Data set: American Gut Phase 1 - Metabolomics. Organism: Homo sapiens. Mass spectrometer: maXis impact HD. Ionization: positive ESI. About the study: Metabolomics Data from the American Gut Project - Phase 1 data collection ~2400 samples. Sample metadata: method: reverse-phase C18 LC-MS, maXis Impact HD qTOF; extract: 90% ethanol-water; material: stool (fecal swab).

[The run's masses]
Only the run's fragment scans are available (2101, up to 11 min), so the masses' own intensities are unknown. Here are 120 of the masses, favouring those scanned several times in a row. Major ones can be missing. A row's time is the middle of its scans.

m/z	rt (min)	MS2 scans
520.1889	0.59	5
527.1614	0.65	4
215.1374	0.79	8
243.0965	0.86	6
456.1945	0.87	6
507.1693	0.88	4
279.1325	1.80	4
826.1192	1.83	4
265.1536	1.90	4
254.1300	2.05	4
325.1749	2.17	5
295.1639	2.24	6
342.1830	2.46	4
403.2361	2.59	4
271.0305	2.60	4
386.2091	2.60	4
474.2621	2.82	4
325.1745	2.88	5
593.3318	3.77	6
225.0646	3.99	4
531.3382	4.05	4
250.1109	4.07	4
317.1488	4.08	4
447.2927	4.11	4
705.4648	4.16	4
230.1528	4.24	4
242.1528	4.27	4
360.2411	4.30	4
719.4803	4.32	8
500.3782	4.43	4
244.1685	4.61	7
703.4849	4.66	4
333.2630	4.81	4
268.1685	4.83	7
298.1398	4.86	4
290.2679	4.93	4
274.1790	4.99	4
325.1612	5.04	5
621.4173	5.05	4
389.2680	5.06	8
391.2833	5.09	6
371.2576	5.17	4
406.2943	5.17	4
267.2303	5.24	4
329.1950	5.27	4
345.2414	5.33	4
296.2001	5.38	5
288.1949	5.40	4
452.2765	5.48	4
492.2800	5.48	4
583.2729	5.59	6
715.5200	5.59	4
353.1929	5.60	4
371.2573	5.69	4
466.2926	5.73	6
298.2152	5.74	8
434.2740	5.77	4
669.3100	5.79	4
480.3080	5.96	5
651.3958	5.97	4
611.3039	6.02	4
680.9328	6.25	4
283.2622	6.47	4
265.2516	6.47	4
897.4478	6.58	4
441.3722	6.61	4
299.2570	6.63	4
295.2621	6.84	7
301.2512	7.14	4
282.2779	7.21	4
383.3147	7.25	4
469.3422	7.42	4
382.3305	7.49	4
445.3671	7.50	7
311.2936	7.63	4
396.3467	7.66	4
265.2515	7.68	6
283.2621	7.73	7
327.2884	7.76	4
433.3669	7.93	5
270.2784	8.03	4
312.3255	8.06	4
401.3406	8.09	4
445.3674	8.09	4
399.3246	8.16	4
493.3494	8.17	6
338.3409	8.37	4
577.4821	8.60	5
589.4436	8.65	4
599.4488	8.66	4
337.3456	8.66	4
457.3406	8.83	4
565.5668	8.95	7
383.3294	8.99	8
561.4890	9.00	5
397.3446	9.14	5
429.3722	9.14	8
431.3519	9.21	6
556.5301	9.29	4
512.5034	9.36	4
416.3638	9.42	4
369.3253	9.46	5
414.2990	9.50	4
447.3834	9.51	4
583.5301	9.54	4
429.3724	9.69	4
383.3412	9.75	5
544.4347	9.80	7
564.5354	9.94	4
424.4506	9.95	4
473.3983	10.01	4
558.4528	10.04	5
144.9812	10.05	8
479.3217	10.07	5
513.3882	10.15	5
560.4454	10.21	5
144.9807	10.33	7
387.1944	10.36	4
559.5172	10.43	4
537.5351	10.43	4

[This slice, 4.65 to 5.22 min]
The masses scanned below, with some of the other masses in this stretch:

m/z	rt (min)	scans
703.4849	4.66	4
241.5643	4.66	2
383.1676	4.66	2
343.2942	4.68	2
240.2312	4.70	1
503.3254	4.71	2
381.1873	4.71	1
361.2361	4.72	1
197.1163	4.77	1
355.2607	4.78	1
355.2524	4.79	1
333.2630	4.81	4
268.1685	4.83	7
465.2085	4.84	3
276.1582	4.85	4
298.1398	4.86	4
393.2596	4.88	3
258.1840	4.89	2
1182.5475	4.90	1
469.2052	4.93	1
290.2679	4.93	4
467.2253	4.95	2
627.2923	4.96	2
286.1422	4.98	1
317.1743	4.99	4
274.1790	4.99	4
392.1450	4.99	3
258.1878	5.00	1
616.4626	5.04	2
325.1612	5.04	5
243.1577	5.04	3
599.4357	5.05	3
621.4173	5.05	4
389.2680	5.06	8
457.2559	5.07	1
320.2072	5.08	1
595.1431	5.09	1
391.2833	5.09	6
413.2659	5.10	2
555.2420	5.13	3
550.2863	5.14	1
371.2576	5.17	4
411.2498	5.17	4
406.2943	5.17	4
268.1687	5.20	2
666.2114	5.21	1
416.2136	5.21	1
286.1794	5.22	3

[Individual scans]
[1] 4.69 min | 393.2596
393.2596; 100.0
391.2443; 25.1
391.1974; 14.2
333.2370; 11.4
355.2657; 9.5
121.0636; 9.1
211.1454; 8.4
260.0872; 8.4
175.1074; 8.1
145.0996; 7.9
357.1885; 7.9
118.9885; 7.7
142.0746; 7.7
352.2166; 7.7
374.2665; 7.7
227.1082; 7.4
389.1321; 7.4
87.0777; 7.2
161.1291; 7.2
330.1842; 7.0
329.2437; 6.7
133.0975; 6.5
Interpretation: Precursor loses C2H4O2 to 333.2370, CH2O2 + H2O to 329.2437. Low-mass fragments fit 145.0996 C11H13+, 121.0636 C8H9O+.

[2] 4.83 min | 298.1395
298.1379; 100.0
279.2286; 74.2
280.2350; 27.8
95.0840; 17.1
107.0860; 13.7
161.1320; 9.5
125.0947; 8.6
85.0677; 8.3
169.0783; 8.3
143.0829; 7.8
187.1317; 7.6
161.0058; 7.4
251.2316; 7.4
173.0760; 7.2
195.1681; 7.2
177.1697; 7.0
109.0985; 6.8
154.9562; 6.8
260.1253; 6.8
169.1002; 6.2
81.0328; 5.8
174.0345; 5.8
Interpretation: Composition C16H21NNaO3+; not identified further. This ion alone may not settle the call.

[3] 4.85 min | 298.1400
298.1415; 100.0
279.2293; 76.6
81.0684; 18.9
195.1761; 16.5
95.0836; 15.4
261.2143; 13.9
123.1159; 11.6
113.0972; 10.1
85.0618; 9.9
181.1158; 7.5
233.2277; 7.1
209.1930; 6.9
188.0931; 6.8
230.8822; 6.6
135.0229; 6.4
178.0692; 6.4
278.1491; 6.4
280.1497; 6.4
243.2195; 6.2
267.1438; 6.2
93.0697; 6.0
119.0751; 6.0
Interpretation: Low-mass fragments fit 123.1159 C9H15+, 93.0697 C7H9+.

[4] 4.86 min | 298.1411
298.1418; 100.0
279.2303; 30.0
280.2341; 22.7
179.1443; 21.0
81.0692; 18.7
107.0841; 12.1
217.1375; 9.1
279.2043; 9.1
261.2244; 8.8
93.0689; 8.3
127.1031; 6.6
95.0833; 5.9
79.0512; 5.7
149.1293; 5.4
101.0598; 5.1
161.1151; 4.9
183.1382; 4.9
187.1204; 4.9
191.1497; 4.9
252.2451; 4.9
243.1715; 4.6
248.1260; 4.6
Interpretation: Low-mass fragments fit 107.0841 C8H11+, 93.0689 C7H9+, 81.0692 C6H9+.

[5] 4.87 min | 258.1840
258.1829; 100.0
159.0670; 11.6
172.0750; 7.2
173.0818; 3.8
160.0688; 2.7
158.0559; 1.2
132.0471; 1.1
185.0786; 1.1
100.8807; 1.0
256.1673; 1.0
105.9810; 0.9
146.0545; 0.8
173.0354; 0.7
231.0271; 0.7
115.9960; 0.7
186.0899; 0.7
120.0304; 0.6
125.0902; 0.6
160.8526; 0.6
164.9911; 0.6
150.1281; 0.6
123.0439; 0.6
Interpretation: C17H24NO+; most likely C17H23NO as [M+H]+. No structure assigned. (p = 0.93). Likely class: Quinolines and derivatives. This scan alone may not settle the call.
Ranked candidates for C17H23NO [M+H]+:
  2-n-octyl-4-hydroxyquinoline, CCCCCCCCc1cc(=O)c2ccccc2[nH]1 (0.43)
  2-(6-methylheptyl)-1H-quinolin-4-one, CC(C)CCCCCc1cc(=O)c2ccccc2[nH]1 (0.03)
  other (0.54)

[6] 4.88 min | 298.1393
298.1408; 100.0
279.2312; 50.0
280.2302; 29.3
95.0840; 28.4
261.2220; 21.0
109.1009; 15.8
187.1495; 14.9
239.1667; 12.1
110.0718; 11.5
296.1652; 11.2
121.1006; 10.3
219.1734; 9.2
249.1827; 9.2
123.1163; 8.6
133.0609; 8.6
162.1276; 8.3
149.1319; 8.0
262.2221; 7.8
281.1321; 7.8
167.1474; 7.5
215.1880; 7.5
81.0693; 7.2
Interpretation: Low-mass fragments fit 149.1319 C11H17+, 123.1163 C9H15+, 121.1006 C9H13+, 109.1009 C8H13+, 81.0693 C6H9+.

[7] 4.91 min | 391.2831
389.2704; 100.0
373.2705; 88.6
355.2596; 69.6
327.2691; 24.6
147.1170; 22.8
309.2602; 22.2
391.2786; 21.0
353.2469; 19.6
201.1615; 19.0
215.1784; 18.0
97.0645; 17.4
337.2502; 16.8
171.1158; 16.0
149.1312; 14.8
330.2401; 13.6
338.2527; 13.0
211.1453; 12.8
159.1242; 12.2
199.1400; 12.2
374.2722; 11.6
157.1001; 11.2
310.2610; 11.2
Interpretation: Precursor loses H2O to 373.2705, 2 H2O to 355.2596, 3 H2O to 337.2502. Peaks explained: 373.2705 C24H37O3+, 355.2596 C24H35O2+, 201.1615 C15H21+. Composition C24H39O4+; not identified further.

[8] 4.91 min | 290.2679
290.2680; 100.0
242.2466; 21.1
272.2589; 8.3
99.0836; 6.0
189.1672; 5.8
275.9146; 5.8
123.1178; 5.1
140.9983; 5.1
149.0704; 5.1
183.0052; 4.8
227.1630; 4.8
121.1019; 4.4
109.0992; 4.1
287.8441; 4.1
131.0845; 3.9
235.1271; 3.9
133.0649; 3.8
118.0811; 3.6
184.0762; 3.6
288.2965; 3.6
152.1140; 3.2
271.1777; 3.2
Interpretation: Tentative composition C16H36NO3+.

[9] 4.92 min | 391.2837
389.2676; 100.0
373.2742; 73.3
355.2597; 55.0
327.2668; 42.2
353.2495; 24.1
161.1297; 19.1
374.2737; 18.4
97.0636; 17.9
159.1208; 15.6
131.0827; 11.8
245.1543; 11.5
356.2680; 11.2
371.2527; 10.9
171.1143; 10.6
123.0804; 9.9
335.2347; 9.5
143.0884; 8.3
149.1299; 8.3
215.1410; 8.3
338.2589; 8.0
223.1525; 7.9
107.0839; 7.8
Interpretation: Precursor loses CH2O2 + H2O to 327.2668. Composition C24H39O4+; not identified further. This scan alone may not settle the call.

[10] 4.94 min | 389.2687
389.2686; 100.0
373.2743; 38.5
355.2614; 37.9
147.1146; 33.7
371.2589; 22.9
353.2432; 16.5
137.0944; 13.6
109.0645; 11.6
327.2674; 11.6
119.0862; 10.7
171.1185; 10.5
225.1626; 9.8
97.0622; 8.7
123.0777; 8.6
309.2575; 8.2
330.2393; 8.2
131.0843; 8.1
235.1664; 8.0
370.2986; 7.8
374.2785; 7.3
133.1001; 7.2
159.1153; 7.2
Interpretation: Low-mass fragments fit 159.1153 C12H15+, 133.1001 C10H13+, 131.0843 C10H11+, 109.0645 C7H9O+.

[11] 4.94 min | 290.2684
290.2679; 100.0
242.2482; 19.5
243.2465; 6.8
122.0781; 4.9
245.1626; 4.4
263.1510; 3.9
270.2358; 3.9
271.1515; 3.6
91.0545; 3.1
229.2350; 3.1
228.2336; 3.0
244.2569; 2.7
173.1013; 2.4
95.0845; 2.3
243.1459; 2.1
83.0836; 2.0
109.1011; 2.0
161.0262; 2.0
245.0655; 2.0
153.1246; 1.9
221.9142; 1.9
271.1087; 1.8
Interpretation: Composition C16H36NO3+; not identified further. This scan alone may not settle the call.

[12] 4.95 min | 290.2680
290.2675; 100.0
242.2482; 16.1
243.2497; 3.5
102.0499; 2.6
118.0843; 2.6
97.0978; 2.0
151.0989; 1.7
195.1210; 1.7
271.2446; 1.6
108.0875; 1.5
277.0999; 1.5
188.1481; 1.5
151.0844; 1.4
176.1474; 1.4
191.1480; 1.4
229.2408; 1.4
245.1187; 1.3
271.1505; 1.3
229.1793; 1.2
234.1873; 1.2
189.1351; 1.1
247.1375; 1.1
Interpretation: Composition C16H36NO3+; not identified further. This scan alone may not settle the call.

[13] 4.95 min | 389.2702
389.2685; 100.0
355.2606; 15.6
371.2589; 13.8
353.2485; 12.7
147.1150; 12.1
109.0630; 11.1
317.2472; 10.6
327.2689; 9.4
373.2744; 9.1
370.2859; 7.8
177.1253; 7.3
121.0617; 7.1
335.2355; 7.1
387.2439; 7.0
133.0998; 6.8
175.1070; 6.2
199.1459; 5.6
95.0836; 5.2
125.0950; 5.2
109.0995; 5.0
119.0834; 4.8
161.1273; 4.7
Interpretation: Precursor loses H2O to 371.2589, 2 H2O to 353.2485. Low-mass fragments fit 161.1273 C7H17N2O2+, 147.1150 C11H15+, 133.0998 C10H13+, 125.0950 C8H13O+.

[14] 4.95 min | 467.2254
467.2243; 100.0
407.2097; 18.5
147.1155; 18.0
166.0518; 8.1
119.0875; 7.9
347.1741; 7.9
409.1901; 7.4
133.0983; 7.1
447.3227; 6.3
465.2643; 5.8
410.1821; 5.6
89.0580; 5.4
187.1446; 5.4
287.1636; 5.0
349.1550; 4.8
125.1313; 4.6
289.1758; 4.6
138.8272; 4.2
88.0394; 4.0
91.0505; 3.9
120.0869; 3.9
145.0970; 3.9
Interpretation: Low-mass fragments fit 147.1155 C11H15+, 125.1313 C9H17+.

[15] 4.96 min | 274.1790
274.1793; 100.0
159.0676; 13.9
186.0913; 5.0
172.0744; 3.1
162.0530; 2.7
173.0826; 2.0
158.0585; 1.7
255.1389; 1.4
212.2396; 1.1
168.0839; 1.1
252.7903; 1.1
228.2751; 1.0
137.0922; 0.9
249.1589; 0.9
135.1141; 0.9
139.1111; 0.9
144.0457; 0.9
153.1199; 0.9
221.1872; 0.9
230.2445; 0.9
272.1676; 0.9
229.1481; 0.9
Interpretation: Assigned ions: 172.0744 C11H10NO+, 162.0530 C9H8NO2+, 158.0585 C10H8NO+, 139.1111 C9H15O+. C17H24NO2+; most likely C17H23NO2 as [M+H]+. No structure assigned.

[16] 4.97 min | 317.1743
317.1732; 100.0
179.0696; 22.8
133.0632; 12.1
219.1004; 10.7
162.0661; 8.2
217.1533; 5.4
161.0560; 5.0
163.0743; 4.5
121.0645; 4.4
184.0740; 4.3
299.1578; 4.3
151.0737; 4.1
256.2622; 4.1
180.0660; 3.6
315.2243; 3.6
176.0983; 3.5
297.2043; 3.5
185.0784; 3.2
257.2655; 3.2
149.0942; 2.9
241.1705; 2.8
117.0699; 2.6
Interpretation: Assigned ions: 179.0696 C10H11O3+, 133.0632 C9H9O+. Tentative composition C19H25O4+. (p = 0.57)

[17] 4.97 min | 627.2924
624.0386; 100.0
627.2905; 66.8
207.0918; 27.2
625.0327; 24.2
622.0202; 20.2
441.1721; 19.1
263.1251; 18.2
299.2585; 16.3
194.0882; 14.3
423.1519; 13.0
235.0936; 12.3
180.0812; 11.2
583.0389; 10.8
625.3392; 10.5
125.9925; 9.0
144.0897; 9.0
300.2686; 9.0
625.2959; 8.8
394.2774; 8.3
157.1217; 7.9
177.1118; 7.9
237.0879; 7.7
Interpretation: Low-mass fragments fit 157.1217 C9H17O2+.

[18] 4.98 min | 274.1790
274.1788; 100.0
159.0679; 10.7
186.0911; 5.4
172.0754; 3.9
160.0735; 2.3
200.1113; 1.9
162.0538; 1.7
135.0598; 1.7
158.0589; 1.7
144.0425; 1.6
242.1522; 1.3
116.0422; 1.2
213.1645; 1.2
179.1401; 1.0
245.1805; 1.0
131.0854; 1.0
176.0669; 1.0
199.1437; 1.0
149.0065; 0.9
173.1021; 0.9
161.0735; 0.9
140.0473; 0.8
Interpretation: Precursor loses CH4O to 242.1522. Fragments: 242.1522 C16H20NO+, 162.0538 C9H8NO2+, 158.0589 C10H8NO+, 144.0425 C9H6NO+. C17H24NO2+; most likely C17H23NO2 as [M+H]+. No structure assigned.

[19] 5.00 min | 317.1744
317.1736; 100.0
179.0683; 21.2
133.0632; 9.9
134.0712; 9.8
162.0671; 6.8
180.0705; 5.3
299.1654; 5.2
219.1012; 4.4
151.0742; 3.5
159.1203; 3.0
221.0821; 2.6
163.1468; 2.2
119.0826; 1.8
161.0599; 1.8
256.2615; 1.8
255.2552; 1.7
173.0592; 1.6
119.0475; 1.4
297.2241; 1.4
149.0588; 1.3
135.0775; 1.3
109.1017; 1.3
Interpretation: Tentative composition C19H25O4+. This scan alone may not settle the call. (p = 0.84)

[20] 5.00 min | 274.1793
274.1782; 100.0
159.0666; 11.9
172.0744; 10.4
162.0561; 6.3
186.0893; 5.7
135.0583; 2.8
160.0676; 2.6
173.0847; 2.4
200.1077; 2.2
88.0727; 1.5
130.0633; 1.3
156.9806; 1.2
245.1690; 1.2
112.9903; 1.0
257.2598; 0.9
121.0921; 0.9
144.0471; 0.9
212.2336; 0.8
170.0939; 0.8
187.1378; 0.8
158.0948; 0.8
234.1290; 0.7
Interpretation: Assigned product ions: 186.0893 C12H12NO+, 172.0744 C11H10NO+. C17H24NO2+; most likely C17H23NO2 as [M+H]+. No structure assigned. (p = 0.88). Likely class: Quinolines and derivatives.
Ranked candidates for C17H23NO2 [M+H]+:
  2-(8-hydroxyoctyl)-1H-quinolin-4-one, O=c1cc(CCCCCCCCO)[nH]c2ccccc12 (0.20)
  2-heptyl-1-methoxy-4(1H)-quinolinone, CCCCCCCc1cc(=O)c2ccccc2n1OC (0.07)
  other (0.73)

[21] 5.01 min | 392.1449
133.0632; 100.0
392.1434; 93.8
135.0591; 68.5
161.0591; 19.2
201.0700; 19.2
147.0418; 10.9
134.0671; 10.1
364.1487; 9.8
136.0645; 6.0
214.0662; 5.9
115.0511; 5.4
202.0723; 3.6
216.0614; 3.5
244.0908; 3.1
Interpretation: Fragment formulas: 135.0591 C9H8F+, 133.0632 C9H9O+. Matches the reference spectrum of Ezetimibe. Formula C24H21F2NO3, ion [M+H-H2O]+, structure c1cc(O)ccc1C1C(CCC(O)c2ccc(F)cc2)C(=O)N1c1ccc(F)cc1. (Organoheterocyclic compounds / Lactams)

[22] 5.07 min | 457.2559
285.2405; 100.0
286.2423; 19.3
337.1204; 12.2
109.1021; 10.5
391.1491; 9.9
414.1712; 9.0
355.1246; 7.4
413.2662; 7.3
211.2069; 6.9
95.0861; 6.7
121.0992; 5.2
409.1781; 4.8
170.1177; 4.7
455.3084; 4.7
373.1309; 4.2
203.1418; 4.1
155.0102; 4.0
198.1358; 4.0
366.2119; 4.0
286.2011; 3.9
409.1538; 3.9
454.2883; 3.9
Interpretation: Tentatively the lipid LPG 14:0 (C20H41O9P, [M+H]+). This scan alone may not settle the call. (p = 0.53)

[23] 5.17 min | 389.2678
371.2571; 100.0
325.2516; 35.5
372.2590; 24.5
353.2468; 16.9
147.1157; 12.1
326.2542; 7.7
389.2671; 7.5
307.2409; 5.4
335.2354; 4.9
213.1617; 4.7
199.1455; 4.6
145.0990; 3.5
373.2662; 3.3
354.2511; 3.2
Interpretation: Precursor loses CH2O2 + H2O to 325.2516. Composition C24H37O4+; not identified further. This scan alone may not settle the call.

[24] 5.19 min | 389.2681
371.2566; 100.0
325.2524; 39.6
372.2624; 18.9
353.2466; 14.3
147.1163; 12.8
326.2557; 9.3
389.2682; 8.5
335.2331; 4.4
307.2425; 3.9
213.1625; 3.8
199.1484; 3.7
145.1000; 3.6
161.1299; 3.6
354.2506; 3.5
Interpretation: Precursor loses H2O to 371.2566, 2 H2O to 353.2466. Assigned product ions: 371.2566 C24H35O3+, 335.2331 C24H31O+, 147.1163 C11H15+. Tentatively 3,12-Diketocholanic acid, CC(CCC(=O)O)C1CCC2C3CCC4CC(=O)CCC4(C)C3CC(=O)C12C or a related isomer (C24H36O4, [M+H]+). (p = 0.51). Likely class: Steroids and steroid derivatives.
Ranked candidates for C24H36O4 [M+H]+:
  3,12-Diketocholanic acid, CC(CCC(=O)O)C1CCC2C3CCC4CC(=O)CCC4(C)C3CC(=O)C12C (0.32)
  7,12-Dioxo-5beta-cholan-24-oic acid, CC(CCC(=O)O)C1CCC2C3C(=O)CC4CCCCC4(C)C3CC(=O)C12C (0.05)
  other (0.63)

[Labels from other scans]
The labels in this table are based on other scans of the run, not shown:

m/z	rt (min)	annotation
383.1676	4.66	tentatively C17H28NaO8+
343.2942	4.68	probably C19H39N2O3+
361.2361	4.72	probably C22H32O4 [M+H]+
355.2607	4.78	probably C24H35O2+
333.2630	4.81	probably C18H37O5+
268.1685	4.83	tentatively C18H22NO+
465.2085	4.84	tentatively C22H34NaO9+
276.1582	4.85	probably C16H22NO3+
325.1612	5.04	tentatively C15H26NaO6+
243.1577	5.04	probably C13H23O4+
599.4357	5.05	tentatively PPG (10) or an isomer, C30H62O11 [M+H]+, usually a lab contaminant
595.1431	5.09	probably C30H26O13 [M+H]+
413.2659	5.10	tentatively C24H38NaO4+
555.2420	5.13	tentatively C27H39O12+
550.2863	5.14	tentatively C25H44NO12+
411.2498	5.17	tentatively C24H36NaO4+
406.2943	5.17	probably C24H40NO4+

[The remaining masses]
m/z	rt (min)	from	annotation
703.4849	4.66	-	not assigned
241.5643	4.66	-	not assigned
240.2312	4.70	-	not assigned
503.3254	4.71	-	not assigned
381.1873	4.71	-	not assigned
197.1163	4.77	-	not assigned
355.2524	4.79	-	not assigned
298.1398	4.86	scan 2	probably C16H21NNaO3+
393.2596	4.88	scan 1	not assigned
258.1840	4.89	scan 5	probably C17H23NO [M+H]+
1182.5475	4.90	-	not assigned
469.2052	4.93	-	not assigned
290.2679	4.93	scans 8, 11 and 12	tentatively C16H36NO3+
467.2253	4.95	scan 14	not assigned
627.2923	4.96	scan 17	not assigned
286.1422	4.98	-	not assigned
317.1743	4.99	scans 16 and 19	tentatively C19H25O4+
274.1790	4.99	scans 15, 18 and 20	probably C17H23NO2 [M+H]+
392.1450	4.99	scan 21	putatively Ezetimibe, C24H21F2NO3 [M+H-H2O]+
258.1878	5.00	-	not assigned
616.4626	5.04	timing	probably [M+NH4]+ of the molecule that gives 599.4357 (tentatively PPG (10) or an isomer), usually a lab contaminant
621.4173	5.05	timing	probably [M+Na]+ of the molecule that gives 599.4357 (tentatively PPG (10) or an isomer), usually a lab contaminant
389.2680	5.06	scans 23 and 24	tentatively 3,12-Diketocholanic acid or an isomer, C24H36O4 [M+H]+
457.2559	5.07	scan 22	tentatively LPG 14:0, C20H41O9P [M+H]+
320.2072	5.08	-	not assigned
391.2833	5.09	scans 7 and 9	probably C24H39O4+
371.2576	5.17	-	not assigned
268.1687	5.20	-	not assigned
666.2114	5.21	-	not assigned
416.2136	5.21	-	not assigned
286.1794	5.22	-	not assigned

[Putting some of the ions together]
- At 5.05 min, 3 masses probably come from one molecule, tentatively PPG (10) or an isomer (C30H62O11), usually a lab contaminant: 599.4357 [M+H]+, 621.4173 [M+Na]+ and 616.4626 [M+NH4]+.